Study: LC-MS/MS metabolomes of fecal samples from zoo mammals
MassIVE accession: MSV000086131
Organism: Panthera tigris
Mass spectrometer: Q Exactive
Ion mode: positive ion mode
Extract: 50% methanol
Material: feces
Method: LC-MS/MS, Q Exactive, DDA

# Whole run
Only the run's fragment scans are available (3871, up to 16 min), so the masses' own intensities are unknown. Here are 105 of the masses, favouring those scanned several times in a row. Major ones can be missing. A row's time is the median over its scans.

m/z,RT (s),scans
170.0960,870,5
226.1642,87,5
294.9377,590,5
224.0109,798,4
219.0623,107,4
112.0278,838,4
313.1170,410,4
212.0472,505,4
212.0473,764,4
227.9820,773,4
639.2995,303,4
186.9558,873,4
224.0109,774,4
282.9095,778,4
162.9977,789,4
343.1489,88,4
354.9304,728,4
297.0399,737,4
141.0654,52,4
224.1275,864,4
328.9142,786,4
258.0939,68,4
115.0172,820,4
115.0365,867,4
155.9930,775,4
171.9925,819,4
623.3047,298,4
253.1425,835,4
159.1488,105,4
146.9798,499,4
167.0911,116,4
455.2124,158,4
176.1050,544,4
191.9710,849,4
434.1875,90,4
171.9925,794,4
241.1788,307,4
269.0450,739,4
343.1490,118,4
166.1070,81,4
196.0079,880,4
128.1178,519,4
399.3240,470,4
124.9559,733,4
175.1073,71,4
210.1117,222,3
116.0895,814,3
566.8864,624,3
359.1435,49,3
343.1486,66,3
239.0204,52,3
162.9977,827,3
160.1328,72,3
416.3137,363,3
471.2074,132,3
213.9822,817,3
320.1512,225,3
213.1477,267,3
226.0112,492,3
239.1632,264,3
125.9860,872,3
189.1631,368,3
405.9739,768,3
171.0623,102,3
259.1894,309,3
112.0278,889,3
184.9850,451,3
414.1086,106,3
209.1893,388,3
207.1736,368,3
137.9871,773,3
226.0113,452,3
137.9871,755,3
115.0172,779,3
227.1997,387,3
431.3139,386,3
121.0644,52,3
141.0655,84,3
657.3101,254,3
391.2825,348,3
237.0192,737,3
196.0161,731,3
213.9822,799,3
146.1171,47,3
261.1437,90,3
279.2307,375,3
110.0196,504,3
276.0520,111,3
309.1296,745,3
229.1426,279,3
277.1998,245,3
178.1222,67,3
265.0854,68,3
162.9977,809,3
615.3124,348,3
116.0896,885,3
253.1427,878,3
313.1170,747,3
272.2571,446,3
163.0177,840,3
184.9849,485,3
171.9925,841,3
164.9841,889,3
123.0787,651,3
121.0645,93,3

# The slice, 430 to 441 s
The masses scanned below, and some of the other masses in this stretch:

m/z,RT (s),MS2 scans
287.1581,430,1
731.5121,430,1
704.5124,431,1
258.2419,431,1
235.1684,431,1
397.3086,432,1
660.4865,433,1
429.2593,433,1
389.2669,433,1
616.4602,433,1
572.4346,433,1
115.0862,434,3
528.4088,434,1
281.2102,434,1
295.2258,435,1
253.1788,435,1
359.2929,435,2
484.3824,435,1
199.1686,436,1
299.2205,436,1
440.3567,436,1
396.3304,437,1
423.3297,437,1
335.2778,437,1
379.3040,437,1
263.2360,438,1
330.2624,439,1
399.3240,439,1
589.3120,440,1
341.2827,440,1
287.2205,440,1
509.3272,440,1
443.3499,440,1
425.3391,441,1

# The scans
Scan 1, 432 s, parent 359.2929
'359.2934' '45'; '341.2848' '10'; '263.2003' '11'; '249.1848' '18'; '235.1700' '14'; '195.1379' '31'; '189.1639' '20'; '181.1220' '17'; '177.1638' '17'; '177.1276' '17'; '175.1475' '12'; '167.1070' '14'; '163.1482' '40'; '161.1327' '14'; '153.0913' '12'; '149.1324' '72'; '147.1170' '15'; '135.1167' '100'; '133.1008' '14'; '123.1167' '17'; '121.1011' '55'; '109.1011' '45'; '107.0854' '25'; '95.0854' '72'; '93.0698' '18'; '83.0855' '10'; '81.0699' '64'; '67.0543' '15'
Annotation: Neutral formula C24H40O3 ([M+H-H2O]+); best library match Lithocholic acid, SMILES CC(CCC(=O)O)C1CCC2C3CCC4CC(O)CCC4(C)C3CCC12C.
Peak assignments: 359.2934 precursor | 341.2848 C24H37O+ (loss of H2O) | 263.2003 C17H27O2+ (loss of C7H12) | 249.1848 C16H25O2+ (loss of C8H14) | 235.1700 C15H23O2+ (loss of C9H16) | 195.1379 C12H19O2+ (loss of C12H20) | 189.1639 C14H21+ (loss of C10H18O2) | 181.1220 C11H17O2+ (loss of C13H22) | 177.1638 C13H21+ (loss of C11H18O2) | 177.1276 C12H17O+ (loss of C12H22O) | 175.1475 C13H19+ (loss of C11H20O2) | 167.1070 C10H15O2+ (loss of C14H24) | 163.1482 C12H19+ (loss of C12H20O2) | 161.1327 C12H17+ (loss of C12H22O2) | 153.0913 C9H13O2+ | 149.1324 C11H17+ | 147.1170 C11H15+ | 135.1167 C10H15+ | 133.1008 C10H13+ | 123.1167 C9H15+ | 121.1011 C9H13+ | 109.1011 C8H13+ | 107.0854 C8H11+ | 95.0854 C7H11+ | 93.0698 C7H9+ | 83.0855 C6H11+ | 81.0699 C6H9+ | 67.0543 C5H7+

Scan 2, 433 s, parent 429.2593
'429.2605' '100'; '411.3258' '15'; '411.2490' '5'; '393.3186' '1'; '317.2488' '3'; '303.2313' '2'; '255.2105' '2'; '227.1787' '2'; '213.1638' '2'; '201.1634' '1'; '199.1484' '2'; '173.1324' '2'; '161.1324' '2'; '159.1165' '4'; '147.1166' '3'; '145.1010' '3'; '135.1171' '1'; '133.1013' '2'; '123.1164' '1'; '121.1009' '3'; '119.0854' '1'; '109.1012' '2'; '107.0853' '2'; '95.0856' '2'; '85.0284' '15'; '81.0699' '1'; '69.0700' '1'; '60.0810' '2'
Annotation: Tentative composition C24H38NaO5+.
Peak assignments: 429.2605 precursor | 411.2490 C24H36NaO4+ (loss of H2O) | 303.2313 C20H31O2+ (loss of C4H7NaO3) | 255.2105 C19H27+ (loss of C5H11NaO5) | 227.1787 C17H23+ | 213.1638 C16H21+ | 201.1634 C15H21+ | 199.1484 C15H19+ | 173.1324 C13H17+ | 161.1324 C12H17+ | 159.1165 C12H15+ | 147.1166 C11H15+ | 145.1010 C11H13+ | 135.1171 C10H15+ | 133.1013 C10H13+ | 123.1164 C9H15+ | 121.1009 C9H13+ | 119.0854 C9H11+ | 109.1012 C8H13+ | 107.0853 C8H11+ | 95.0856 C7H11+ | 85.0284 C4H5O2+ | 81.0699 C6H9+ | 69.0700 C5H9+

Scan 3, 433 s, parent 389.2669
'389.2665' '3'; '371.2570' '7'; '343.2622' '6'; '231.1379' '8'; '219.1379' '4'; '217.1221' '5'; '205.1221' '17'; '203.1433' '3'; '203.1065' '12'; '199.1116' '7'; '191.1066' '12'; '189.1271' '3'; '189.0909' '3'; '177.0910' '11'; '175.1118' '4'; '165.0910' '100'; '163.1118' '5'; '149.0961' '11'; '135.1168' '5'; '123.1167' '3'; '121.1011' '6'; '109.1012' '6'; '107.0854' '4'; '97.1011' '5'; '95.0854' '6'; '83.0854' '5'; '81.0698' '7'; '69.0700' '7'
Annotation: Composition C24H37O4+; not identified further.
Peak assignments: 389.2665 precursor | 371.2570 C24H35O3+ (loss of H2O) | 343.2622 C23H35O2+ (loss of CH2O2) | 231.1379 C15H19O2+ (loss of C9H18O2) | 217.1221 C14H17O2+ (loss of C10H20O2) | 205.1221 C13H17O2+ (loss of C11H20O2) | 203.1065 C13H15O2+ (loss of C11H22O2) | 199.1116 C14H15O+ (loss of C10H22O3) | 191.1066 C12H15O2+ (loss of C12H22O2) | 177.0910 C11H13O2+ | 175.1118 C12H15O+ | 165.0910 C10H13O2+ | 163.1118 C11H15O+ | 149.0961 C10H13O+ | 135.1168 C10H15+ | 121.1011 C9H13+ | 109.1012 C8H13+ | 107.0854 C8H11+ | 97.1011 C7H13+ | 95.0854 C7H11+ | 83.0854 C6H11+ | 81.0698 C6H9+ | 69.0700 C5H9+

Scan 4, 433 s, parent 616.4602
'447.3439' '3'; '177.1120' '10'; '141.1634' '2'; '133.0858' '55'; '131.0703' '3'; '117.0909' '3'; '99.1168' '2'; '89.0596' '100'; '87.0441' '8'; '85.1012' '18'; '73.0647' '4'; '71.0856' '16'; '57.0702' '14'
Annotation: Ion C30H66NO11+, likely [M+NH4]+ of C30H62O11; structure open. Likely class: Organooxygen compounds.
Peak assignments: 177.1120 C8H17O4+ | 133.0858 C6H13O3+ | 89.0596 C4H9O2+ | 87.0441 C4H7O2+ | 85.1012 C6H13+ | 71.0856 C5H11+ | 57.0702 C4H9+
Chance of each structure for C30H62O11 [M+NH4]+: CCCCCCCCCCOCCOCCOCCOCCOCCOCCOCCOCCOCCOCCO: 0.46 | something else: 0.54

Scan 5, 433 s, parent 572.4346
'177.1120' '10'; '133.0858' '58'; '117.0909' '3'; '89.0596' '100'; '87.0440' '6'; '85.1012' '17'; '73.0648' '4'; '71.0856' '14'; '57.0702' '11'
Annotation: [M+NH4]+ of C28H58O10; a weak lead is CCCCCCCCCCOCCOCCOCCOCCOCCOCCOCCOCCOCCO or something close to it. Likely class: Organooxygen compounds.
Peak assignments: 177.1120 C8H17O4+ | 133.0858 C6H13O3+ | 89.0596 C4H9O2+ | 87.0440 C4H7O2+ | 85.1012 C6H13+ | 71.0856 C5H11+ | 57.0702 C4H9+

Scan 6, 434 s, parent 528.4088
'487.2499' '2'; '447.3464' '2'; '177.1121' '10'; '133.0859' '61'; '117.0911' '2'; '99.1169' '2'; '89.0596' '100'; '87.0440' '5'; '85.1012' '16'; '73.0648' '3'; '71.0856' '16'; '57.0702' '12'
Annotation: [M+NH4]+ of C26H54O9; probably CCCCCCCCCCOCCOCCOCCOCCOCCOCCOCCOCCO or a near isomer.
Peak assignments: 177.1121 C8H17O4+ | 133.0859 C6H13O3+ | 89.0596 C4H9O2+ | 87.0440 C4H7O2+ | 85.1012 C6H13+ | 71.0856 C5H11+ | 57.0702 C4H9+

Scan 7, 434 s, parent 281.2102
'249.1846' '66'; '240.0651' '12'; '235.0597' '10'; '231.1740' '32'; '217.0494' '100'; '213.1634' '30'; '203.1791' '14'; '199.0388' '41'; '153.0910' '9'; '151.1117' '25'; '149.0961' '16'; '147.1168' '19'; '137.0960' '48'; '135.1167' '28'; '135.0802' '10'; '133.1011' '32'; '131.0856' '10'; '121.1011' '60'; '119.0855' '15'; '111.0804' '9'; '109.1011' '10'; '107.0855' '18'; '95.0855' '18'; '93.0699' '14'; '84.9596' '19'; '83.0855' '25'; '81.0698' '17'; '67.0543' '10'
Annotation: Composition C17H29O3+; not identified further.
Peak assignments: 249.1846 C16H25O2+ (loss of CH4O) | 231.1740 C16H23O+ | 213.1634 C16H21+ | 203.1791 C15H23+ (loss of C2H6O3) | 153.0910 C9H13O2+ (loss of C8H16O) | 151.1117 C10H15O+ (loss of C7H14O2) | 149.0961 C10H13O+ (loss of C7H16O2) | 147.1168 C11H15+ (loss of C6H14O3) | 137.0960 C9H13O+ (loss of C8H16O2) | 135.1167 C10H15+ (loss of C7H14O3) | 135.0802 C9H11O+ (loss of C8H18O2) | 133.1011 C10H13+ (loss of C7H16O3) | 131.0856 C10H11+ | 121.1011 C9H13+ (loss of C8H16O3) | 119.0855 C9H11+ (loss of C8H18O3) | 111.0804 C7H11O+ (loss of C10H18O2) | 109.1011 C8H13+ (loss of C9H16O3) | 107.0855 C8H11+ (loss of C9H18O3) | 95.0855 C7H11+ (loss of C10H18O3) | 93.0699 C7H9+ (loss of C10H20O3) | 83.0855 C6H11+ (loss of C11H18O3) | 81.0698 C6H9+ | 67.0543 C5H7+

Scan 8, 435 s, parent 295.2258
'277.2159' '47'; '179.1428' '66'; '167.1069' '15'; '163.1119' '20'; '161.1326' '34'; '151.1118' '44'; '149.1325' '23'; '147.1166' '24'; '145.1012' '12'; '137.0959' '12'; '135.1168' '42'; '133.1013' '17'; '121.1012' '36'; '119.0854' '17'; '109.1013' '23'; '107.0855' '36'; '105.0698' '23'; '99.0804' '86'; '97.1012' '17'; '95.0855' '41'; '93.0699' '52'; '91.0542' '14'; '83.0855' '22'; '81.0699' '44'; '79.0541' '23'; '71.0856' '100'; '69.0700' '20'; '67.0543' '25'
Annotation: Ion C18H31O3+, likely [M+H]+ of C18H30O3; structure open. Likely class: Fatty Acyls.
Peak assignments: 277.2159 C18H29O2+ (loss of H2O) | 179.1428 C12H19O+ (loss of C6H12O2) | 167.1069 C10H15O2+ (loss of C8H16O) | 163.1119 C11H15O+ (loss of C7H16O2) | 161.1326 C12H17+ (loss of C6H14O3) | 151.1118 C10H15O+ (loss of C8H16O2) | 149.1325 C11H17+ (loss of C7H14O3) | 147.1166 C11H15+ (loss of C7H16O3) | 145.1012 C11H13+ | 137.0959 C9H13O+ (loss of C9H18O2) | 135.1168 C10H15+ (loss of C8H16O3) | 133.1013 C10H13+ (loss of C8H18O3) | 121.1012 C9H13+ (loss of C9H18O3) | 119.0854 C9H11+ (loss of C9H20O3) | 109.1013 C8H13+ (loss of C10H18O3) | 107.0855 C8H11+ (loss of C10H20O3) | 105.0698 C8H9+ (loss of C10H22O3) | 99.0804 C6H11O+ (loss of C12H20O2) | 97.1012 C7H13+ (loss of C11H18O3) | 95.0855 C7H11+ | 93.0699 C7H9+ | 91.0542 C7H7+ | 83.0855 C6H11+ | 81.0699 C6H9+ | 79.0541 C6H7+ | 71.0856 C5H11+ | 69.0700 C5H9+ | 67.0543 C5H7+

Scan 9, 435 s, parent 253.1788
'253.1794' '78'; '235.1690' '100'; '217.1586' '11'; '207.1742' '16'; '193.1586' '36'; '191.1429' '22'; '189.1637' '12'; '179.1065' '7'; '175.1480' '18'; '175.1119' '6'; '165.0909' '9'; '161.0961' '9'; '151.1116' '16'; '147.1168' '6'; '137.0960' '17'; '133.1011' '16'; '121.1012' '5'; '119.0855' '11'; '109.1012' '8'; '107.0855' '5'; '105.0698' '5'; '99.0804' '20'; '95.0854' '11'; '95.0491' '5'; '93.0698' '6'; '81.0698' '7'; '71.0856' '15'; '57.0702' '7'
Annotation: Composition C15H25O3+; not identified further.
Peak assignments: 253.1794 precursor | 235.1690 C15H23O2+ (loss of H2O) | 217.1586 C15H21O+ (loss of 2 H2O) | 207.1742 C14H23O+ (loss of CH2O2) | 193.1586 C13H21O+ (loss of C2H4O2) | 191.1429 C13H19O+ (loss of C2H6O2) | 189.1637 C14H21+ (loss of CH2O2 + H2O) | 179.1065 C11H15O2+ (loss of C4H10O) | 175.1480 C13H19+ (loss of C2H6O3) | 175.1119 C12H15O+ | 165.0909 C10H13O2+ (loss of C5H12O) | 151.1116 C10H15O+ (loss of C5H10O2) | 147.1168 C11H15+ (loss of C4H10O3) | 137.0960 C9H13O+ (loss of C6H12O2) | 133.1011 C10H13+ (loss of C5H12O3) | 121.1012 C9H13+ (loss of C6H12O3) | 119.0855 C9H11+ (loss of C6H14O3) | 109.1012 C8H13+ (loss of C7H12O3) | 107.0855 C8H11+ (loss of C7H14O3) | 105.0698 C8H9+ (loss of C7H16O3) | 99.0804 C6H11O+ (loss of C9H14O2) | 95.0854 C7H11+ (loss of C8H14O3) | 95.0491 C6H7O+ (loss of C9H18O2) | 93.0698 C7H9+ (loss of C8H16O3) | 81.0698 C6H9+ (loss of C9H16O3) | 71.0856 C5H11+ (loss of C10H14O3) | 57.0702 C4H9+ (loss of C11H16O3)
Chance of each structure for C15H24O3 [M+H]+: 3-Methyl-5-pentyl-2-furanpentanoic acid, CCCCCc1cc(C)c(CCCCC(=O)O)o1: 0.25 | 5-(4-methyl-5-pentylfuran-2-yl)pentanoic acid, CCCCCc1oc(CCCCC(=O)O)cc1C: 0.04 | something else: 0.71

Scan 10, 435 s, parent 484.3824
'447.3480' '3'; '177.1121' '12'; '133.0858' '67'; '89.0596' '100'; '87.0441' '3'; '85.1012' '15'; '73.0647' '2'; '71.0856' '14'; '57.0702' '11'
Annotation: [M+NH4]+ of C24H50O8; a weak lead is CCCCCCCCCCOCCOCCOCCOCCOCCOCCOCCO or something close to it.
Peak assignments: 177.1121 C8H17O4+ | 133.0858 C6H13O3+ | 89.0596 C4H9O2+ | 85.1012 C6H13+ | 71.0856 C5H11+ | 57.0702 C4H9+

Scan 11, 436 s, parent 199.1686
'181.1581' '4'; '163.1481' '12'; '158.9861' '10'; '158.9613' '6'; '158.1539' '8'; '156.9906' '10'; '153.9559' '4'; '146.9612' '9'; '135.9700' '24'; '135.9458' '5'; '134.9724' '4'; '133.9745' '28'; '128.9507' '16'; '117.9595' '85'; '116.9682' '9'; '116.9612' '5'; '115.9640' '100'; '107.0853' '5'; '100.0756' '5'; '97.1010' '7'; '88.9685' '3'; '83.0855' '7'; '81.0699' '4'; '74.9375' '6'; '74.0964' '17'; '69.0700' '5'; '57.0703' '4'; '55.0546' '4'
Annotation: Composition C12H23O2+; not identified further. May be an in-source fragment. Some main peaks are unassigned, so the spectrum may be mixed.

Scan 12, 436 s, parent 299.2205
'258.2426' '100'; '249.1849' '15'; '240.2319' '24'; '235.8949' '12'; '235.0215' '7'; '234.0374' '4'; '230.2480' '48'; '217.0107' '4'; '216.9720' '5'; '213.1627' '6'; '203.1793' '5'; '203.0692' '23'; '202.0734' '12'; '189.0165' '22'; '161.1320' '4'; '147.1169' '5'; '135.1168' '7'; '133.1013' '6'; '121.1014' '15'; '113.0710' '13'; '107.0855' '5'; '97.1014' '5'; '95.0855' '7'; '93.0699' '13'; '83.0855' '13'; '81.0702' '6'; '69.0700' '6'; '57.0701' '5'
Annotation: Composition C17H31O4+; not identified further. Another ion of the same compound would help confirm this. Some main peaks are unassigned, so the spectrum may be mixed.

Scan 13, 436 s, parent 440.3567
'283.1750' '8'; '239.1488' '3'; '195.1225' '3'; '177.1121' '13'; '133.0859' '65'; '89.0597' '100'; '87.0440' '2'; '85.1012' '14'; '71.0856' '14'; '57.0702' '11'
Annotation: [M+NH4]+ of C22H46O7; a weak lead is CCCCCCCCCCOCCOCCOCCOCCOCCOCCO or something close to it. Likely class: Organooxygen compounds.
Peak assignments: 283.1750 C12H27O7+ (loss of C10H23N) | 177.1121 C8H17O4+ | 133.0859 C6H13O3+ | 89.0597 C4H9O2+ | 85.1012 C6H13+ | 71.0856 C5H11+ | 57.0702 C4H9+

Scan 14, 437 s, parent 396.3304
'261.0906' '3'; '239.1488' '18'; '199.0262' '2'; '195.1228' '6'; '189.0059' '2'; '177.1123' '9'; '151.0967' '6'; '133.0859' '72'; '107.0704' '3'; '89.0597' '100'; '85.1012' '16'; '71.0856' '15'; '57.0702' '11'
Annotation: [M+NH4]+ of C20H42O6; a weak lead is 2-[2-[2-[2-(2-decoxyethoxy)ethoxy]ethoxy]ethoxy]ethanol, CCCCCCCCCCOCCOCCOCCOCCOCCO or something close to it.
Peak assignments: 239.1488 C10H23O6+ (loss of C10H23N) | 195.1228 C8H19O5+ | 177.1123 C8H17O4+ | 151.0967 C6H15O4+ | 133.0859 C6H13O3+ | 89.0597 C4H9O2+ | 85.1012 C6H13+ | 71.0856 C5H11+ | 57.0702 C4H9+

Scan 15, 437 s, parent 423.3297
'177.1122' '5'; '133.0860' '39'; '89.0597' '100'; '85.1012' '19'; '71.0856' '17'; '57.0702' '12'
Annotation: Comes out with scan 13, and together they fit one molecule, C22H46O7, as [M+NH4]+ there and [M+H]+ here. [M+H]+ of C22H46O7; a weak lead is CCCCCCCCCCOCCOCCOCCOCCOCCOCCO or something close to it. Likely class: Organooxygen compounds.
Peak assignments: 177.1122 C8H17O4+ | 133.0860 C6H13O3+ | 89.0597 C4H9O2+ | 85.1012 C6H13+ | 71.0856 C5H11+ | 57.0702 C4H9+

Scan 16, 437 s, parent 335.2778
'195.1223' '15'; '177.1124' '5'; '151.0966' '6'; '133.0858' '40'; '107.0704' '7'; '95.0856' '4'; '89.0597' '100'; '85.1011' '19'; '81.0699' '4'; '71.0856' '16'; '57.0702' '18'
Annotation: [M+H]+ of C18H38O5; a weak lead is 2-[2-[2-(2-decoxyethoxy)ethoxy]ethoxy]ethanol, CCCCCCCCCCOCCOCCOCCOCCO or something close to it.
Peak assignments: 195.1223 C8H19O5+ (loss of C10H20) | 151.0966 C6H15O4+ (loss of C12H24O) | 107.0704 C4H11O3+ | 85.1011 C6H13+ | 81.0699 C6H9+ | 71.0856 C5H11+ | 57.0702 C4H9+

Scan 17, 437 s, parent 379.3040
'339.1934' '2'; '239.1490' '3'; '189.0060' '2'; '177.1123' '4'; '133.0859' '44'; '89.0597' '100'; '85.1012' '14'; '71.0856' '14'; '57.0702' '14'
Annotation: Appears at about the same time as scan 14, and the two masses fit one molecule, C20H42O6, as [M+NH4]+ there and [M+H]+ here. [M+H]+ of C20H42O6; a weak lead is 2-[2-[2-[2-(2-decoxyethoxy)ethoxy]ethoxy]ethoxy]ethanol, CCCCCCCCCCOCCOCCOCCOCCOCCO or something close to it.
Peak assignments: 177.1123 C8H17O4+ | 133.0859 C6H13O3+ | 89.0597 C4H9O2+ | 85.1012 C6H13+ | 71.0856 C5H11+ | 57.0702 C4H9+

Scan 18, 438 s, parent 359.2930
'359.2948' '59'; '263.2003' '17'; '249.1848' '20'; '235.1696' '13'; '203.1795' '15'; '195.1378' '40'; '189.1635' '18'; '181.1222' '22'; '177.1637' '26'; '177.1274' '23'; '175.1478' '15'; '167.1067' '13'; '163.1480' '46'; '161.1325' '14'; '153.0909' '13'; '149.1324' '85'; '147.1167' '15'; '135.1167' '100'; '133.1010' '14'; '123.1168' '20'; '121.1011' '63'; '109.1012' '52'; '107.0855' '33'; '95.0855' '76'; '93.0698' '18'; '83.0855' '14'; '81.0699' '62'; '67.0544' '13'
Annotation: Neutral formula C24H40O3 ([M+H-H2O]+); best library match Lithocholic acid, SMILES CC(CCC(=O)O)C1CCC2C3CCC4CC(O)CCC4(C)C3CCC12C.
Peak assignments: 359.2948 precursor | 263.2003 C17H27O2+ (loss of C7H12) | 249.1848 C16H25O2+ (loss of C8H14) | 235.1696 C15H23O2+ (loss of C9H16) | 203.1795 C15H23+ (loss of C9H16O2) | 195.1378 C12H19O2+ (loss of C12H20) | 189.1635 C14H21+ (loss of C10H18O2) | 181.1222 C11H17O2+ (loss of C13H22) | 177.1637 C13H21+ (loss of C11H18O2) | 177.1274 C12H17O+ (loss of C12H22O) | 175.1478 C13H19+ (loss of C11H20O2) | 167.1067 C10H15O2+ (loss of C14H24) | 163.1480 C12H19+ (loss of C12H20O2) | 161.1325 C12H17+ (loss of C12H22O2) | 153.0909 C9H13O2+ | 149.1324 C11H17+ | 147.1167 C11H15+ | 135.1167 C10H15+ | 133.1010 C10H13+ | 123.1168 C9H15+ | 121.1011 C9H13+ | 109.1012 C8H13+ | 107.0855 C8H11+ | 95.0855 C7H11+ | 93.0698 C7H9+ | 83.0855 C6H11+ | 81.0699 C6H9+ | 67.0544 C5H7+

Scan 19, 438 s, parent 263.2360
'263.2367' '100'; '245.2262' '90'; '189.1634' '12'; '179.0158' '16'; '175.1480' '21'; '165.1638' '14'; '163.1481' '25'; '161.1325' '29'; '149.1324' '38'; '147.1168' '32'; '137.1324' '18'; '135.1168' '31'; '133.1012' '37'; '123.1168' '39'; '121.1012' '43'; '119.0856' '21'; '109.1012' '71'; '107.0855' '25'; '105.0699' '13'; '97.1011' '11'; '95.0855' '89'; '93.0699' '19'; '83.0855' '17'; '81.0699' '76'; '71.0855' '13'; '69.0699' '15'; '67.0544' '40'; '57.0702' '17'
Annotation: Composition C18H31O+; not identified further.
Peak assignments: 263.2367 precursor | 245.2262 C18H29+ (loss of H2O) | 189.1634 C14H21+ (loss of C4H10O) | 175.1480 C13H19+ (loss of C5H12O) | 165.1638 C12H21+ (loss of C6H10O) | 163.1481 C12H19+ (loss of C6H12O) | 161.1325 C12H17+ (loss of C6H14O) | 149.1324 C11H17+ (loss of C7H14O) | 147.1168 C11H15+ (loss of C7H16O) | 137.1324 C10H17+ (loss of C8H14O) | 135.1168 C10H15+ (loss of C8H16O) | 133.1012 C10H13+ (loss of C8H18O) | 123.1168 C9H15+ (loss of C9H16O) | 121.1012 C9H13+ (loss of C9H18O) | 119.0856 C9H11+ (loss of C9H20O) | 109.1012 C8H13+ (loss of C10H18O) | 107.0855 C8H11+ (loss of C10H20O) | 105.0699 C8H9+ (loss of C10H22O) | 97.1011 C7H13+ (loss of C11H18O) | 95.0855 C7H11+ (loss of C11H20O) | 93.0699 C7H9+ (loss of C11H22O) | 83.0855 C6H11+ (loss of C12H20O) | 81.0699 C6H9+ (loss of C12H22O) | 71.0855 C5H11+ (loss of C13H20O) | 69.0699 C5H9+ (loss of C13H22O) | 67.0544 C5H7+ (loss of C13H24O) | 57.0702 C4H9+

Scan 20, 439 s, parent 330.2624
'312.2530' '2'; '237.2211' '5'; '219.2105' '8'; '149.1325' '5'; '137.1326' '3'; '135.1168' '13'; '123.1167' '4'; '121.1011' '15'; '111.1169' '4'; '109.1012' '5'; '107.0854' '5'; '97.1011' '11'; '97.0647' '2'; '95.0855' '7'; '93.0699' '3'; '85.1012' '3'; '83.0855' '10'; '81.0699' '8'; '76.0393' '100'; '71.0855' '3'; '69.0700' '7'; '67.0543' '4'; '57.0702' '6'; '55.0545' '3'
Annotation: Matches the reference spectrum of 3-hydroxyhexadecanoyl glycine. Formula C18H35NO4, ion [M+H]+, structure CCCCCCCCCCCCCC(O)CC(=O)NCC(=O)O. The spectrum does not place double bonds or branches.
Peak assignments: 312.2530 C18H34NO3+ (loss of H2O) | 237.2211 C16H29O+ (loss of C2H7NO3) | 219.2105 C16H27+ | 149.1325 C11H17+ | 137.1326 C10H17+ (loss of C8H19NO4) | 135.1168 C10H15+ | 123.1167 C9H15+ | 121.1011 C9H13+ | 111.1169 C8H15+ | 109.1012 C8H13+ | 107.0854 C8H11+ | 97.1011 C7H13+ | 97.0647 C6H9O+ | 95.0855 C7H11+ | 93.0699 C7H9+ | 85.1012 C6H13+ | 83.0855 C6H11+ | 81.0699 C6H9+ | 76.0393 C2H6NO2+ | 71.0855 C5H11+ | 69.0700 C5H9+ | 67.0543 C5H7+ | 57.0702 C4H9+ | 55.0545 C4H7+

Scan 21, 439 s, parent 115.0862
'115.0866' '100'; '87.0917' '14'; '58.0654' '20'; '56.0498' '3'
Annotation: Ion C5H11N2O+, likely [M+H]+ of C5H10N2O; structure open.
Peak assignments: 115.0866 precursor | 87.0917 C4H11N2+ (loss of CO) | 58.0654 C3H8N+ (loss of C2H3NO) | 56.0498 C3H6N+ (loss of C2H5NO)
Chance of each structure for C5H10N2O [M+H]+: 1,3-Dimethyl-2-imidazolidinone, CN1CCN(C)C1=O: 0.34 | 1-methylpiperazin-2-one, CN1CCNCC1=O: 0.07 | something else: 0.59

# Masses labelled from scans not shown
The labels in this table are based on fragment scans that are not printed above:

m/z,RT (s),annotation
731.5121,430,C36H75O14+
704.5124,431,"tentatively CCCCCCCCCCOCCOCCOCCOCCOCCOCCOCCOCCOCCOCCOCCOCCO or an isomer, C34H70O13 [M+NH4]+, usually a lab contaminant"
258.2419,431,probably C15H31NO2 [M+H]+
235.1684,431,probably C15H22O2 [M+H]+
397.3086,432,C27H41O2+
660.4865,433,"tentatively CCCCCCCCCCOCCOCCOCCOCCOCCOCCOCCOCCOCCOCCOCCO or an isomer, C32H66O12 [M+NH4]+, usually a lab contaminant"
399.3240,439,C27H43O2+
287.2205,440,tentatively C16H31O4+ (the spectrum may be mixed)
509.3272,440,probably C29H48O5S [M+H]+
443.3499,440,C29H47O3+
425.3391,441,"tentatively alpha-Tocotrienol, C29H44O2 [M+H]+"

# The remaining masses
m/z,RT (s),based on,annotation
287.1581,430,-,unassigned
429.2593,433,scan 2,tentatively C24H38NaO5+
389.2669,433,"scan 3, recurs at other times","C24H37O4+ (perhaps background, or a peak's tail)"
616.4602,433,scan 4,"probably C30H62O11 [M+NH4]+, in a PEG-type series, so probably a contaminant"
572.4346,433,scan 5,"tentatively CCCCCCCCCCOCCOCCOCCOCCOCCOCCOCCOCCOCCO or an isomer, C28H58O10 [M+NH4]+, usually a lab contaminant"
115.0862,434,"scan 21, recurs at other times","probably C5H10N2O [M+H]+ (perhaps background, or a peak's tail)"
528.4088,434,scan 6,"likely CCCCCCCCCCOCCOCCOCCOCCOCCOCCOCCOCCO or an isomer, C26H54O9 [M+NH4]+, usually a lab contaminant"
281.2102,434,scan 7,C17H29O3+
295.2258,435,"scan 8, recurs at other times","probably C18H30O3 [M+H]+ (perhaps background, or a peak's tail)"
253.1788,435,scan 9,C15H25O3+
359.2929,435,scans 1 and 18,"putatively Lithocholic acid, C24H40O3 [M+H-H2O]+"
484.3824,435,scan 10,"tentatively CCCCCCCCCCOCCOCCOCCOCCOCCOCCOCCO or an isomer, C24H50O8 [M+NH4]+, usually a lab contaminant"
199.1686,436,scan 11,probably C12H23O2+ (the spectrum may be mixed)
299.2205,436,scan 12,probably C17H31O4+ (the spectrum may be mixed)
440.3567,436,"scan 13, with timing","probably [M+NH4]+ of the molecule that gives 423.3297 (tentatively CCCCCCCCCCOCCOCCOCCOCCOCCOCCO or an isomer), usually a lab contaminant"
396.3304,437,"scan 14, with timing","probably [M+NH4]+ of the molecule that gives 379.3040 (C20H42O6), usually a lab contaminant"
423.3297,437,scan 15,"tentatively CCCCCCCCCCOCCOCCOCCOCCOCCOCCO or an isomer, C22H46O7 [M+H]+, usually a lab contaminant"
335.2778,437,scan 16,"tentatively 2-[2-[2-(2-decoxyethoxy)ethoxy]ethoxy]ethanol or an isomer, C18H38O5 [M+H]+, usually a lab contaminant"
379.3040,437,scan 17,"tentatively 2-[2-[2-[2-(2-decoxyethoxy)ethoxy]ethoxy]ethoxy]ethanol or an isomer, C20H42O6 [M+H]+, usually a lab contaminant"
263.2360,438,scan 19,C18H31O+
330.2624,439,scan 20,"putatively 3-hydroxyhexadecanoyl glycine or an isomer, C18H35NO4 [M+H]+"
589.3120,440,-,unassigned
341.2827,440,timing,probably [M+H-2H2O]+ of the molecule that gives 359.2929 (putatively Lithocholic acid)

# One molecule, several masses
- At 435 s, 2 masses probably come from one molecule, putatively Lithocholic acid (C24H40O3): 359.2929 [M+H-H2O]+ and 341.2827 [M+H-2H2O]+.
- At 437 s, 2 masses probably come from one molecule, tentatively CCCCCCCCCCOCCOCCOCCOCCOCCOCCO or an isomer (C22H46O7), usually a lab contaminant: 423.3297 [M+H]+ and 440.3567 [M+NH4]+.
- At 437 s, 2 masses probably come from one molecule, tentatively 2-[2-[2-[2-(2-decoxyethoxy)ethoxy]ethoxy]ethoxy]ethanol or an isomer (C20H42O6), usually a lab contaminant: 379.3040 [M+H]+ and 396.3304 [M+NH4]+.